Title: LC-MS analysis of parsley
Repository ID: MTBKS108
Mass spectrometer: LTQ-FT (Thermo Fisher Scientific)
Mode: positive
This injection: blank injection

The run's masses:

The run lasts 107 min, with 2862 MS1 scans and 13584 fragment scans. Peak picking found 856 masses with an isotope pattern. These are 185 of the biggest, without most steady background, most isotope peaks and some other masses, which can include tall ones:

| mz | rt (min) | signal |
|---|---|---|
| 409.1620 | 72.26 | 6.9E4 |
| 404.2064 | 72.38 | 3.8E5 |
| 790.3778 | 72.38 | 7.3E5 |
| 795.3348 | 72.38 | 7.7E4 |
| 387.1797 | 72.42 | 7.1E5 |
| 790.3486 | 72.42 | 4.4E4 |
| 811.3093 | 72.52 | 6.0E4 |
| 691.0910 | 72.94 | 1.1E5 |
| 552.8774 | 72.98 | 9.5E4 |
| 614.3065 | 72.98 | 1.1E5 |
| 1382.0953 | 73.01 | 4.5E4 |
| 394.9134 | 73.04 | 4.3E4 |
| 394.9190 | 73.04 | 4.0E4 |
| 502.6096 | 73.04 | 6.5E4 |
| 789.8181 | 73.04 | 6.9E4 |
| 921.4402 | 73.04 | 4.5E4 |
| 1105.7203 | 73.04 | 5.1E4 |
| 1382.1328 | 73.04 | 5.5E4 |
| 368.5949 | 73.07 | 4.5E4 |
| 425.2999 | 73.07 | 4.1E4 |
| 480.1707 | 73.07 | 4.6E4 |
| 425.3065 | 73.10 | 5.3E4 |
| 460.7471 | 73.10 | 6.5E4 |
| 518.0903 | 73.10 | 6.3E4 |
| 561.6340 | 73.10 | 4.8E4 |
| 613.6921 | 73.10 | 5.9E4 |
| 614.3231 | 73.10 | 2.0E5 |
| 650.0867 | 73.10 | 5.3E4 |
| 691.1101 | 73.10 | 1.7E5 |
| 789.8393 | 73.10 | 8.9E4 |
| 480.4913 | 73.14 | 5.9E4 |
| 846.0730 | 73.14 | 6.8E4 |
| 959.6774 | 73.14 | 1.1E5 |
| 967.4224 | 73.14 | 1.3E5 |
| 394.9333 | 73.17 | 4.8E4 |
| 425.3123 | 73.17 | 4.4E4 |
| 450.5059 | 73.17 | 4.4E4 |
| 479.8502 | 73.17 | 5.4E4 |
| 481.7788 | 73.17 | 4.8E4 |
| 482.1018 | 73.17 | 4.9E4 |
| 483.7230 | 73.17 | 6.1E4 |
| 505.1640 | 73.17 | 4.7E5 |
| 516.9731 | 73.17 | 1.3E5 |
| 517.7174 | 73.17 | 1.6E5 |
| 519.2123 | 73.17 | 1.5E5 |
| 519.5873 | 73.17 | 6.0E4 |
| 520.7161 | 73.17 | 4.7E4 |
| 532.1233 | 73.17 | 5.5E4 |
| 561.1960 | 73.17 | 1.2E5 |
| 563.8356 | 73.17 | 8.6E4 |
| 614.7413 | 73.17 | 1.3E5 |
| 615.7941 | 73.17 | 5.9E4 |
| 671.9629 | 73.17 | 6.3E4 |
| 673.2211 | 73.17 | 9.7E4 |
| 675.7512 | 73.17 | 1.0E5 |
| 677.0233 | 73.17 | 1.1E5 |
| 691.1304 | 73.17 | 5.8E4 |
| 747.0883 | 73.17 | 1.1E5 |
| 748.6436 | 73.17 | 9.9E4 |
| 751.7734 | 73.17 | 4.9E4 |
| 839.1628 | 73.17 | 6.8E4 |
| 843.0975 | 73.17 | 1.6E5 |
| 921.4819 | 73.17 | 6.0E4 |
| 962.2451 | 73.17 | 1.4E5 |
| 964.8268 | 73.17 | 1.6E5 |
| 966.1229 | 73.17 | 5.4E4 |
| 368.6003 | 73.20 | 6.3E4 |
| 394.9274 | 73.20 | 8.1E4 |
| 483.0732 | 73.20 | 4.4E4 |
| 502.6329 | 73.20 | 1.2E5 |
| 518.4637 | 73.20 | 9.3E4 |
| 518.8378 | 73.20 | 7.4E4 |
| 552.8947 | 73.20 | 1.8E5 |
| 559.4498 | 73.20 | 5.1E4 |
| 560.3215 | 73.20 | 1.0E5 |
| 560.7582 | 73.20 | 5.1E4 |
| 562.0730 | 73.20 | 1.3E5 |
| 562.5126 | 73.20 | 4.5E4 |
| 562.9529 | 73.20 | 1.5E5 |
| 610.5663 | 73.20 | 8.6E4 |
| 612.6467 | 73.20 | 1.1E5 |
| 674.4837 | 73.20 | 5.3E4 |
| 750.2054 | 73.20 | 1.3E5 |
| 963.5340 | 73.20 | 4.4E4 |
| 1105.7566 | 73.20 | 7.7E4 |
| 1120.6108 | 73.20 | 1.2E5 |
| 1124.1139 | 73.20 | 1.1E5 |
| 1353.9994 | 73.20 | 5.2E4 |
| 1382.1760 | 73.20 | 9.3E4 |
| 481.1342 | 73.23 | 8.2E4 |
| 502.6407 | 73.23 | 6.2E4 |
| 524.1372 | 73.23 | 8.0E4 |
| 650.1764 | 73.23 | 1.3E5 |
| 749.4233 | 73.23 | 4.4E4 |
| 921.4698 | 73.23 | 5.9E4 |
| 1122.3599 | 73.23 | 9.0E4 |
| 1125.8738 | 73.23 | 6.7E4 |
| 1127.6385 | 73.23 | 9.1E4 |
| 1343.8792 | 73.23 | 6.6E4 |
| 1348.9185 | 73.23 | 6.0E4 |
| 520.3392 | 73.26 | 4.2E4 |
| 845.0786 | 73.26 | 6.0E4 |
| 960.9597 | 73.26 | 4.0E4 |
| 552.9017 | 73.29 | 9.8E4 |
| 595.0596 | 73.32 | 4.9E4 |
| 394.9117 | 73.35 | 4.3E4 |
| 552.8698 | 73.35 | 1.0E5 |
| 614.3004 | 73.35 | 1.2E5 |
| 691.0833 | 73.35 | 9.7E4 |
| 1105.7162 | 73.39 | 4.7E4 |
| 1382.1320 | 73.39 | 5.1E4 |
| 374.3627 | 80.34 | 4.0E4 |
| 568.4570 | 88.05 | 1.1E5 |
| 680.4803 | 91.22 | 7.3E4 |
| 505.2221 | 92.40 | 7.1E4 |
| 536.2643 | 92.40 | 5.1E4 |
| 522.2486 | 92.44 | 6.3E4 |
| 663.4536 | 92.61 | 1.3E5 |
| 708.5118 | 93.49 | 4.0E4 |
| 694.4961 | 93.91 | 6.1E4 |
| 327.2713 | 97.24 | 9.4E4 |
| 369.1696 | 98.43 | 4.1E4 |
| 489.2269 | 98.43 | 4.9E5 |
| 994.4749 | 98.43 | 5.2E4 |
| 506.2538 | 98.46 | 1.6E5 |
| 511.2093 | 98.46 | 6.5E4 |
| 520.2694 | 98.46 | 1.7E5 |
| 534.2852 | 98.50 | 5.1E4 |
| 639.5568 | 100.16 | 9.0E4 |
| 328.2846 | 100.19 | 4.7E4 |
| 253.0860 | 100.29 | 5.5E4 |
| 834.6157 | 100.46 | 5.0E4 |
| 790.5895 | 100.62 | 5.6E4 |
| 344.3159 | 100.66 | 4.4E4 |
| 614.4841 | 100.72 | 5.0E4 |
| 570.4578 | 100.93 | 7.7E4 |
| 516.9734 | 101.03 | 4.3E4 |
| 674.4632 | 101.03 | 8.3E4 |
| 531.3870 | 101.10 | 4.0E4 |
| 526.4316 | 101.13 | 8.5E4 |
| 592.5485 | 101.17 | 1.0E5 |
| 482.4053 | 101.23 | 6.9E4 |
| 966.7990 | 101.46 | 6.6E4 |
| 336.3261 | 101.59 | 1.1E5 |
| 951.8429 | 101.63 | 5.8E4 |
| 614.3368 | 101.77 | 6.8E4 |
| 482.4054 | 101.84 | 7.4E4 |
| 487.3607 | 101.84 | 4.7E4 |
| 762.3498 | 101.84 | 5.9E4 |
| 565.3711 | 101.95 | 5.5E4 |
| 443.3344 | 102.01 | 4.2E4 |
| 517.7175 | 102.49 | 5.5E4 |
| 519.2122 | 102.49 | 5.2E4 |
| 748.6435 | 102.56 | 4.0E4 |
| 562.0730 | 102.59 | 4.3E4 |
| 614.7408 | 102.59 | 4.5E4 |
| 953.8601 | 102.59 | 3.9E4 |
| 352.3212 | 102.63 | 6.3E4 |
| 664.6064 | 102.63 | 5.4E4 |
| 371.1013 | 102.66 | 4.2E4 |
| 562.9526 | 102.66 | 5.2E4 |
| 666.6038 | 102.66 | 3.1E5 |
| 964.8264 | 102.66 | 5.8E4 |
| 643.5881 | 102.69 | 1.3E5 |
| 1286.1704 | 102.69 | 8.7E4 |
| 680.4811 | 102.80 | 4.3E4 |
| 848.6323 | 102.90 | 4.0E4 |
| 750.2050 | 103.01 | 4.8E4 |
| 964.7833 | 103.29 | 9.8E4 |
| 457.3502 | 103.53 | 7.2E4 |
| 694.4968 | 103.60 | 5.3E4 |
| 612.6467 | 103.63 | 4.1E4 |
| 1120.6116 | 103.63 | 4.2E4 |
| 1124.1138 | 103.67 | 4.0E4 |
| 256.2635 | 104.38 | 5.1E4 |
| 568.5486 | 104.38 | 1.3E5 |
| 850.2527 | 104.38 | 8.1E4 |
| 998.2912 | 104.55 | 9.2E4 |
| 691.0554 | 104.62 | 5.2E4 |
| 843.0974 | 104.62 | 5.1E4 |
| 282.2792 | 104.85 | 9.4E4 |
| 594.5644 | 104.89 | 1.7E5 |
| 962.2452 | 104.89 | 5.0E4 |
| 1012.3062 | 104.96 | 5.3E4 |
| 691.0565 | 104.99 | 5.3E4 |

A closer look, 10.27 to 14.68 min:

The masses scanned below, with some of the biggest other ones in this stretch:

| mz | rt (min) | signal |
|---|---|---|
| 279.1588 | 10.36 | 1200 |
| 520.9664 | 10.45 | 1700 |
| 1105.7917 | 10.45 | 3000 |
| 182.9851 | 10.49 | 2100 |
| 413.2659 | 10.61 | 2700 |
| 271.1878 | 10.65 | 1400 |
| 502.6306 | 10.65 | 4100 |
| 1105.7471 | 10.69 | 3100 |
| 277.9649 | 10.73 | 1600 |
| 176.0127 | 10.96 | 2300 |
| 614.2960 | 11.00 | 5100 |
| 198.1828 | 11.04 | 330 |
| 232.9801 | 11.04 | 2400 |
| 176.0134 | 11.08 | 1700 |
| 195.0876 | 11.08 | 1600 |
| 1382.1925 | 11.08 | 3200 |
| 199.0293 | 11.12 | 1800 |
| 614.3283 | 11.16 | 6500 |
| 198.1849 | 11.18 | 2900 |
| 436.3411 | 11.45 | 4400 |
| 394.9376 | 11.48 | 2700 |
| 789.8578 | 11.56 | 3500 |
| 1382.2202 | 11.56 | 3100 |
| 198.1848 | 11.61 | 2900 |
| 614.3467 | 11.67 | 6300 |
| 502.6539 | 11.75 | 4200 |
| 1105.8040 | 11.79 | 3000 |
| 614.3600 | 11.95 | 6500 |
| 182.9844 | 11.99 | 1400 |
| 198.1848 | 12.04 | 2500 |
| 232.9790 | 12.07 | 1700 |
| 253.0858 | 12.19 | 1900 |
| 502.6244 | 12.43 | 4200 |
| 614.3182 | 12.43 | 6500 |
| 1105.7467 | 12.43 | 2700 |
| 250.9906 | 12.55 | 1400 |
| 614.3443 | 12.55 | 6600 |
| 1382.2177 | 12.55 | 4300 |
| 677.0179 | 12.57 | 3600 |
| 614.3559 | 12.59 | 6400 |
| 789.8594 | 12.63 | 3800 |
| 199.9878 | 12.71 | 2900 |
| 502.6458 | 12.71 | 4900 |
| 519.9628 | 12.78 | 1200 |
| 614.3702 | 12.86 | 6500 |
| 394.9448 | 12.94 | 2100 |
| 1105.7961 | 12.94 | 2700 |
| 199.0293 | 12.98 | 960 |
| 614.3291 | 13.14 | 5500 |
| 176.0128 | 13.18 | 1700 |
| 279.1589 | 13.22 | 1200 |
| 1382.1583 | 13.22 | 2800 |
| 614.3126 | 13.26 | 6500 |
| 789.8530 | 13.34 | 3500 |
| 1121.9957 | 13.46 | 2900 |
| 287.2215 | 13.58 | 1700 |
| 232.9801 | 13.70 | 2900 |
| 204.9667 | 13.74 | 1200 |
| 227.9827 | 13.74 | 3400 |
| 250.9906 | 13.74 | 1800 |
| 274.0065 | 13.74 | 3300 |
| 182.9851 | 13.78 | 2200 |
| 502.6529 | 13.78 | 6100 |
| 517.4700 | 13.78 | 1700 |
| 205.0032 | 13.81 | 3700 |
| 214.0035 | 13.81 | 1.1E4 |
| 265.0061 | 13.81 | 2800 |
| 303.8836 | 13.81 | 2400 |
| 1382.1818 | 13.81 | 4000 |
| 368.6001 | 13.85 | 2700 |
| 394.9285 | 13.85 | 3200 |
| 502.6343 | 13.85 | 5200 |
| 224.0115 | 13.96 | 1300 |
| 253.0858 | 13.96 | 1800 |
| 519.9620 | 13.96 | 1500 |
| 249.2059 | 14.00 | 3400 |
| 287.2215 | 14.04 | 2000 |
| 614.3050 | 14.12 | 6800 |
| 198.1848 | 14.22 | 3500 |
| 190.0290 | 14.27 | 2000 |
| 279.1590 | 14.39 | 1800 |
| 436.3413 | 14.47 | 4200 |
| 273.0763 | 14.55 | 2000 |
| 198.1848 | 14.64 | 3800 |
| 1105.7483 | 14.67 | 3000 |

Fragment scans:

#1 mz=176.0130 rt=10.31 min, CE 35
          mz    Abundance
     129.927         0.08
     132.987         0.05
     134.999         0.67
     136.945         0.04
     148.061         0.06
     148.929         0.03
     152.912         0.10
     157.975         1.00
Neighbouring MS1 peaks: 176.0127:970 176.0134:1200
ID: Likely inorganic or metal-containing ion. Confidence 0.65.

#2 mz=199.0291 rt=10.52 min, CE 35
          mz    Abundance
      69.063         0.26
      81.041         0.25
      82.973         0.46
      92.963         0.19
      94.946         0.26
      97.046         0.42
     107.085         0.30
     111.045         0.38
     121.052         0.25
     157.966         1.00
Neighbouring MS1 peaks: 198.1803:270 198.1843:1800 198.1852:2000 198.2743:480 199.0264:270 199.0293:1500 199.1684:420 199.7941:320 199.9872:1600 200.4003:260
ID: Small ions: 111.045 C6H7O2+.

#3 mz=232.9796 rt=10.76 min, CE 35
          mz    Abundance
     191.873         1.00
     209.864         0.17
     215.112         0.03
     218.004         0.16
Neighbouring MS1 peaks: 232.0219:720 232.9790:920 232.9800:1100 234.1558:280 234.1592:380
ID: Likely inorganic or metal-containing ion. A better scan would help confirm this. Confidence 0.78.

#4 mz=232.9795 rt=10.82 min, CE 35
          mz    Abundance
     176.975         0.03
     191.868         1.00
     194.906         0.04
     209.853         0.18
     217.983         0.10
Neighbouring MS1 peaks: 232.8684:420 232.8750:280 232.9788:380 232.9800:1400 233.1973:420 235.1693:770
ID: Likely inorganic or metal-containing ion. Confidence 0.80. The spectrum may be mixed.

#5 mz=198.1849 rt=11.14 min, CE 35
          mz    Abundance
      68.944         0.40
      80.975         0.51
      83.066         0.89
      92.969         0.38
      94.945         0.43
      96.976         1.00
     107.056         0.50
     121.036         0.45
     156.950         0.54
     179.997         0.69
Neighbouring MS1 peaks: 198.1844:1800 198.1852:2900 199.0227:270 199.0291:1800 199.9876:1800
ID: No annotation.

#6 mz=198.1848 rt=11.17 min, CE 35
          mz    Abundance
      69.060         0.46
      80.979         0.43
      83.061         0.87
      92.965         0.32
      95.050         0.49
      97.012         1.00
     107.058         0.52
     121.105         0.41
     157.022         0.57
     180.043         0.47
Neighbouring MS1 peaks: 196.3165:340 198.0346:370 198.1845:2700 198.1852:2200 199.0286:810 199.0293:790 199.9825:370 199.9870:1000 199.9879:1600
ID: Ion formula probably C12H24NO+. Much of the strong signal is not assigned to this ion.

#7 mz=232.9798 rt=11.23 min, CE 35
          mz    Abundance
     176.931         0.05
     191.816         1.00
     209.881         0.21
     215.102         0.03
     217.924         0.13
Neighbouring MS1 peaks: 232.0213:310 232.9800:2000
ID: Likely inorganic or metal-containing ion. Confidence 0.65.

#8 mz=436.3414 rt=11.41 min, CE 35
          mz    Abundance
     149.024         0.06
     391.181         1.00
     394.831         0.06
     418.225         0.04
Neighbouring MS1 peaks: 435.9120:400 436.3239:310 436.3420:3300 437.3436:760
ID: Ion formula probably C26H46NO4+. Much of the strong signal is not assigned to this ion.

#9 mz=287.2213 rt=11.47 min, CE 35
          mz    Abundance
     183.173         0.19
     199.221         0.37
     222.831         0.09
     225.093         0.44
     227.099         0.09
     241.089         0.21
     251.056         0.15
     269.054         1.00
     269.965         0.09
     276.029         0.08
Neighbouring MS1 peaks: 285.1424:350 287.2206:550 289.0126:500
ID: Ion formula probably C16H31O4+. Much of the strong signal is not assigned to this ion.

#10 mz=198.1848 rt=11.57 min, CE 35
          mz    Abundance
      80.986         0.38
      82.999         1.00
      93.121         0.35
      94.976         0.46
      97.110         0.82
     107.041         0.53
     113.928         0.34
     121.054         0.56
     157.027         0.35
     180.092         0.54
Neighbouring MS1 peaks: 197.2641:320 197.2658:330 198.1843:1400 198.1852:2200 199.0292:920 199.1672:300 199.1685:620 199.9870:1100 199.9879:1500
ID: Ion formula probably C12H24NO+. Much of the strong signal is not assigned to this ion.

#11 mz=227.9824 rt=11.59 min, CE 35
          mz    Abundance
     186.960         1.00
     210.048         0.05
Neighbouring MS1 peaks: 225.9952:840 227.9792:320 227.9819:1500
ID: Likely inorganic or metal-containing ion. Confidence 0.65.

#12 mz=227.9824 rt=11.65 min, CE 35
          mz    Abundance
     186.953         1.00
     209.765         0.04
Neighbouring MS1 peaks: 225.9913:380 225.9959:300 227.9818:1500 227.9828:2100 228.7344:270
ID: Likely inorganic or metal-containing ion. Confidence 0.65.

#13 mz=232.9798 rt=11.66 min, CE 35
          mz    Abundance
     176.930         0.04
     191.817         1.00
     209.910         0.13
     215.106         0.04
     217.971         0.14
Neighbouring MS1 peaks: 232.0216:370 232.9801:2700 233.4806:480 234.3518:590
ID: Likely inorganic or metal-containing ion. Confidence 0.65.

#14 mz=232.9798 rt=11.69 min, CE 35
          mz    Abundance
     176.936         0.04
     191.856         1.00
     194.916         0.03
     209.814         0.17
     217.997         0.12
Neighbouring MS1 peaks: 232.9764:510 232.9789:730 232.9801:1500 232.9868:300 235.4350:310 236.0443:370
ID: Likely inorganic or metal-containing ion. Confidence 0.80. The spectrum may be mixed.

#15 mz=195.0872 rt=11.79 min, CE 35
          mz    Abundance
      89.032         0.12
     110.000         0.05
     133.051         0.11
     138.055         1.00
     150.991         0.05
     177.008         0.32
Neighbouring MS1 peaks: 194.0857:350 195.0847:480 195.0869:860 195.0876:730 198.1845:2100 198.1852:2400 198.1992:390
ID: Ion formula probably C8H11N4O2+. Confidence 0.53. The spectrum may be mixed.
Peaks: 133.051: C6H5N4+; 138.055: C7H8NO2+

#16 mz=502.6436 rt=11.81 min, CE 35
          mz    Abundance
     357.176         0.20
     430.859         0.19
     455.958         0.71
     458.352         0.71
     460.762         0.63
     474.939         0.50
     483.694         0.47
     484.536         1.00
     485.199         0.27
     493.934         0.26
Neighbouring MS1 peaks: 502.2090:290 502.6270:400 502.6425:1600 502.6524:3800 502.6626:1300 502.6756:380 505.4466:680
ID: Likely inorganic or metal-containing ion. Confidence 0.65. The spectrum may be mixed.

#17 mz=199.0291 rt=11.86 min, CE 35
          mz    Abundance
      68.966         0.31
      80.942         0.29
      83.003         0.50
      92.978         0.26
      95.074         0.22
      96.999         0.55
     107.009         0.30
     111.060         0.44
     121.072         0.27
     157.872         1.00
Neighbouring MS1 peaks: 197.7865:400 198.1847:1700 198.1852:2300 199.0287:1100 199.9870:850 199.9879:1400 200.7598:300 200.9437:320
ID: Unknown.

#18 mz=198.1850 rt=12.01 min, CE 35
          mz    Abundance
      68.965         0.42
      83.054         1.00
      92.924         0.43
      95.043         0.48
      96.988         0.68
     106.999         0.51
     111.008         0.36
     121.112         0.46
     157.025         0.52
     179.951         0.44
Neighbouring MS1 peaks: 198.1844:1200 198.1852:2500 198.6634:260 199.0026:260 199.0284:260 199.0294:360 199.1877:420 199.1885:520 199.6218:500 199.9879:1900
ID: Ion formula probably C12H24NO+. Much of the strong signal is not assigned to this ion.

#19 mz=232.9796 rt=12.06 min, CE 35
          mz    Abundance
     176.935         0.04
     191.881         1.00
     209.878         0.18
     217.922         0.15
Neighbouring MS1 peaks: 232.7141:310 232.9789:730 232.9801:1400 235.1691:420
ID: Likely inorganic or metal-containing ion. Confidence 0.80.

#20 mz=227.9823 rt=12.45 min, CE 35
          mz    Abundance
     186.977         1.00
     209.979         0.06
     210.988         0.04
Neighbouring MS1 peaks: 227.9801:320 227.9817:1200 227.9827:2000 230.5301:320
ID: Likely inorganic or metal-containing ion. Confidence 0.65.

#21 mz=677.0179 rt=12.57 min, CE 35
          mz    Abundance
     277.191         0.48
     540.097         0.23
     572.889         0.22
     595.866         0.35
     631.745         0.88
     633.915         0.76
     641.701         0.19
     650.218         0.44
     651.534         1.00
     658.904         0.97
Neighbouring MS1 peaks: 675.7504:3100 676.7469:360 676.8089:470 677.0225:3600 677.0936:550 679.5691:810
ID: Likely inorganic or metal-containing ion. Confidence 0.65.

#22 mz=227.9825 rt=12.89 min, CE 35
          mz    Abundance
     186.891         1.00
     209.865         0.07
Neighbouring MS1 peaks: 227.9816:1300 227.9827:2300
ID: Likely inorganic or metal-containing ion. Confidence 0.65.

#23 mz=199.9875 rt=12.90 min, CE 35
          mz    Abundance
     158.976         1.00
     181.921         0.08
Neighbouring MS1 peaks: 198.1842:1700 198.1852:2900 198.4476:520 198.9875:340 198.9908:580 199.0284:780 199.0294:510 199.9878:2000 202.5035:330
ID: Likely inorganic or metal-containing ion. Confidence 0.65.

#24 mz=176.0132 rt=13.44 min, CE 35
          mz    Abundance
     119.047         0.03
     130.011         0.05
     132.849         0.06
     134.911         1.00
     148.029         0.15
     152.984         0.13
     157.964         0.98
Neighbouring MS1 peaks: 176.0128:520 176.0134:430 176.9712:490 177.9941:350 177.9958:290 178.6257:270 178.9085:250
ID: Likely inorganic or metal-containing ion. Confidence 0.65.

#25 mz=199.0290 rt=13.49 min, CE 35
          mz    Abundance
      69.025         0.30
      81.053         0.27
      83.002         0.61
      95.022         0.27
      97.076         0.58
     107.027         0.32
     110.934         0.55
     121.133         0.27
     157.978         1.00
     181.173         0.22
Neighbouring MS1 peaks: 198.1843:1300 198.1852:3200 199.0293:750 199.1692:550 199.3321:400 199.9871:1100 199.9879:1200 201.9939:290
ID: Unknown. The spectrum may be mixed.

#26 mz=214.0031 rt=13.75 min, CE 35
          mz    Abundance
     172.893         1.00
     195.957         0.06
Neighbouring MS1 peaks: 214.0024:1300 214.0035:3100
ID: Likely inorganic or metal-containing ion. Confidence 0.65.

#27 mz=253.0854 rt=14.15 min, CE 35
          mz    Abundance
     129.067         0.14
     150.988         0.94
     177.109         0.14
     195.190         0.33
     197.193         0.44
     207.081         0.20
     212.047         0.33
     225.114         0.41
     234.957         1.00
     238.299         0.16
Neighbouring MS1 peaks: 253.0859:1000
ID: Ion formula probably C16H13O3+. Much of the strong signal is not assigned to this ion.

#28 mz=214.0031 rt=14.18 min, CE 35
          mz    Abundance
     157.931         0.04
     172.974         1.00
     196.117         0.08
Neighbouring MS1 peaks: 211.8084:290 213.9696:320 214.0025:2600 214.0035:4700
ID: Likely inorganic or metal-containing ion. Confidence 0.65.

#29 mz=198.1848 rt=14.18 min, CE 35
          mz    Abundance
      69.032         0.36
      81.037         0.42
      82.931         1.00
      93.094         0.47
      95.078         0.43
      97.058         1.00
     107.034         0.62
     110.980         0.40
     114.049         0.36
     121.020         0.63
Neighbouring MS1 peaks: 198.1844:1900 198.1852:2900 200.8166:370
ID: Ion formula probably C12H24NO+. Much of the strong signal is not assigned to this ion.

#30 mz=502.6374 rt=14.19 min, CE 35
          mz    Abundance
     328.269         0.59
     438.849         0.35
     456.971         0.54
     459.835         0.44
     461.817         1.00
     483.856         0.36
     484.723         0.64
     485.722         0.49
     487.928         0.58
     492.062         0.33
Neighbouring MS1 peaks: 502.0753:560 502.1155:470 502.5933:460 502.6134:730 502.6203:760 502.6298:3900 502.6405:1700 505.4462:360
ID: Likely inorganic or metal-containing ion. Confidence 0.65. The spectrum may be mixed.

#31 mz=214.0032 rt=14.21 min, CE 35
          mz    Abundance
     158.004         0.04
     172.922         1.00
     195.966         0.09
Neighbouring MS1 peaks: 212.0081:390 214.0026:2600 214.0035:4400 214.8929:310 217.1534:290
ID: Likely inorganic or metal-containing ion. Confidence 0.65.

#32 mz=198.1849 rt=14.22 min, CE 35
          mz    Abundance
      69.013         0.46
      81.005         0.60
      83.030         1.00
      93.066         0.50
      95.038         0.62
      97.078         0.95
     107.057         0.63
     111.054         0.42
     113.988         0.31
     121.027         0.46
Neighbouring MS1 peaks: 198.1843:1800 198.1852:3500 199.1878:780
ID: Ion formula probably C12H24NO+. Much of the strong signal is not assigned to this ion.

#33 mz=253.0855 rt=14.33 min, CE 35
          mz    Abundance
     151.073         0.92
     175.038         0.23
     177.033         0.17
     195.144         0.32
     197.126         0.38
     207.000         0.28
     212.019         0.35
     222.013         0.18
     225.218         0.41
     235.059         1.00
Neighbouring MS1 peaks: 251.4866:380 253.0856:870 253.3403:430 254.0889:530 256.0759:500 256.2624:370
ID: Neutral losses: C6H6 to 175.038.

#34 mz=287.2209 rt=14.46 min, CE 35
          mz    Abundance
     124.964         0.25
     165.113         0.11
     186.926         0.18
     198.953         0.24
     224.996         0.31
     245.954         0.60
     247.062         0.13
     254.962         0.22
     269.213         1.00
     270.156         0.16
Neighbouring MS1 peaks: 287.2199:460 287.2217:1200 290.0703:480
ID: Ion formula probably C16H31O4+. Much of the strong signal is not assigned to this ion.

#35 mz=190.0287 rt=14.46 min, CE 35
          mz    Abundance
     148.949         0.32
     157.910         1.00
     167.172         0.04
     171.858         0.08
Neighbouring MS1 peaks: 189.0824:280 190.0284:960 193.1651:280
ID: Likely inorganic or metal-containing ion. Confidence 0.65.

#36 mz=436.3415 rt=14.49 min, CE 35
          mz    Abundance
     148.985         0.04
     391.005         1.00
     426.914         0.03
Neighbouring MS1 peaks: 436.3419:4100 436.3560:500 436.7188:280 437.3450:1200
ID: Ion formula probably C26H46NO4+. Much of the strong signal is not assigned to this ion.

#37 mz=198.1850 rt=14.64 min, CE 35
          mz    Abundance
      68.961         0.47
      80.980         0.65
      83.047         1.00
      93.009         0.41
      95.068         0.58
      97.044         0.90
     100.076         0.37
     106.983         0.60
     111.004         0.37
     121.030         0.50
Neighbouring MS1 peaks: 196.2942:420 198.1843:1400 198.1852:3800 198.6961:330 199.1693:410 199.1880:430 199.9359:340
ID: Ion formula probably C12H24NO+. Much of the strong signal is not assigned to this ion.

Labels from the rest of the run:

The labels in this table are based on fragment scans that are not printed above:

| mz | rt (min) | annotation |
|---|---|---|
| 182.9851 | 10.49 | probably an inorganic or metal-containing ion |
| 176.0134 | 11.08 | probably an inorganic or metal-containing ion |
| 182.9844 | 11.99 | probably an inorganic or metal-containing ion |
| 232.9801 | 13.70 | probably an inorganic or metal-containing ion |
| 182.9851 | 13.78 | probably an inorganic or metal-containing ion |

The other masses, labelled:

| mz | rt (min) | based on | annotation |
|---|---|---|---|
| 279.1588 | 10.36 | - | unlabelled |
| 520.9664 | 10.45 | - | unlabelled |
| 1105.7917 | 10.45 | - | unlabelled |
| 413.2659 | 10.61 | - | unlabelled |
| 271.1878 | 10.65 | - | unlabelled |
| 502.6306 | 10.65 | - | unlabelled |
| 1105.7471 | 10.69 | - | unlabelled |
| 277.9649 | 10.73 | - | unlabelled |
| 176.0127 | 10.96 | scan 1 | probably an inorganic or metal-containing ion |
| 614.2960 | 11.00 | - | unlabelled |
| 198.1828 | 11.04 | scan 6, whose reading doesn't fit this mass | unlabelled |
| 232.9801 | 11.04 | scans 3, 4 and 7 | probably an inorganic or metal-containing ion |
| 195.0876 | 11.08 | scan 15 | tentatively C8H11N4O2+ (the spectrum may be mixed) |
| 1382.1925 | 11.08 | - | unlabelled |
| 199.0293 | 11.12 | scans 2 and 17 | unlabelled |
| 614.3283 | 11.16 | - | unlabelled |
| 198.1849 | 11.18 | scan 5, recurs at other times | unlabelled (perhaps background, or a peak's tail) |
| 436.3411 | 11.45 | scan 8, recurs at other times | tentatively C26H46NO4+ (the spectrum may be mixed) (perhaps background, or a peak's tail) |
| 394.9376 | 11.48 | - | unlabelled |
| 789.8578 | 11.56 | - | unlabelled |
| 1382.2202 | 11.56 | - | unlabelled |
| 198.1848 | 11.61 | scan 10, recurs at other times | tentatively C12H24NO+ (the spectrum may be mixed) (perhaps background, or a peak's tail) |
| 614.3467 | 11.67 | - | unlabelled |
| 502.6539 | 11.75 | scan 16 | probably an inorganic or metal-containing ion |
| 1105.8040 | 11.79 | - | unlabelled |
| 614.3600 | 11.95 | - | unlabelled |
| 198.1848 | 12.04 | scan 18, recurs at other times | tentatively C12H24NO+ (the spectrum may be mixed) (perhaps background, or a peak's tail) |
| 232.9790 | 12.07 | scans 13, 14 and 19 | probably an inorganic or metal-containing ion |
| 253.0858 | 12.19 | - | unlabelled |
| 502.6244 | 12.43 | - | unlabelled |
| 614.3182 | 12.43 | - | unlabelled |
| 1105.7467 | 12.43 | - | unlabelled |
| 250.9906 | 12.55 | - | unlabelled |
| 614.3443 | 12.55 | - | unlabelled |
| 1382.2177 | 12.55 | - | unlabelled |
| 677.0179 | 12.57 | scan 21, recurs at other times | probably an inorganic or metal-containing ion (perhaps background, or a peak's tail) |
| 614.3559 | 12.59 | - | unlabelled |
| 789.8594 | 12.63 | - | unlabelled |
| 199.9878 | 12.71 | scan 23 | probably an inorganic or metal-containing ion |
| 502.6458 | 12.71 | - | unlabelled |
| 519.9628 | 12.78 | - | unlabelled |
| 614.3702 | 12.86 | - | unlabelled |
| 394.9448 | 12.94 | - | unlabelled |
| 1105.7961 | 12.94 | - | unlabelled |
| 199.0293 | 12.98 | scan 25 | unlabelled |
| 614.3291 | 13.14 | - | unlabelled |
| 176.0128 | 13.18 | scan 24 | probably an inorganic or metal-containing ion |
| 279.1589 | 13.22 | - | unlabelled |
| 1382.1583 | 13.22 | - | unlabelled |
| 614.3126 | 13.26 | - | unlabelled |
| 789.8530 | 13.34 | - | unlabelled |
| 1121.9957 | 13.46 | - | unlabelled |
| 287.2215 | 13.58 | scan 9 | tentatively C16H31O4+ (the spectrum may be mixed) |
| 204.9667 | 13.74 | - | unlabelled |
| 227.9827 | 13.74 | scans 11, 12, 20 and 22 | probably an inorganic or metal-containing ion |
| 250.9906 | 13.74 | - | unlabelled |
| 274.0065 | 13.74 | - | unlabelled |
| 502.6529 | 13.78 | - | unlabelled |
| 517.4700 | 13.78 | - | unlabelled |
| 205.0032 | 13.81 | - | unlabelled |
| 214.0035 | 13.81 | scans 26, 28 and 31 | probably an inorganic or metal-containing ion |
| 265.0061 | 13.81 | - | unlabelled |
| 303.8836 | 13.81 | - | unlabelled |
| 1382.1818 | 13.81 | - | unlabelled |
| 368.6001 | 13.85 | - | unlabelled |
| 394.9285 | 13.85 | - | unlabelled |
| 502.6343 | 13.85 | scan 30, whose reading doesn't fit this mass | unlabelled |
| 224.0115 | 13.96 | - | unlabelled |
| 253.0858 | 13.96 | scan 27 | tentatively C16H13O3+ (the spectrum may be mixed) |
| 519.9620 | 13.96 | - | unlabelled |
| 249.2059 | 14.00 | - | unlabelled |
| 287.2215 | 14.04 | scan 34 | tentatively C16H31O4+ (the spectrum may be mixed) |
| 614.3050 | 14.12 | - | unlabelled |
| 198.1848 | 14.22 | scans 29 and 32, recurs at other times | tentatively C12H24NO+ (the spectrum may be mixed) (perhaps background, or a peak's tail) |
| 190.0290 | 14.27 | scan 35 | probably an inorganic or metal-containing ion |
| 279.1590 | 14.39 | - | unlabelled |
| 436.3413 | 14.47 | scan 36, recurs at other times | tentatively C26H46NO4+ (the spectrum may be mixed) (perhaps background, or a peak's tail) |
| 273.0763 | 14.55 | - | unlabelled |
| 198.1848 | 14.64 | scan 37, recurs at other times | tentatively C12H24NO+ (the spectrum may be mixed) (perhaps background, or a peak's tail) |
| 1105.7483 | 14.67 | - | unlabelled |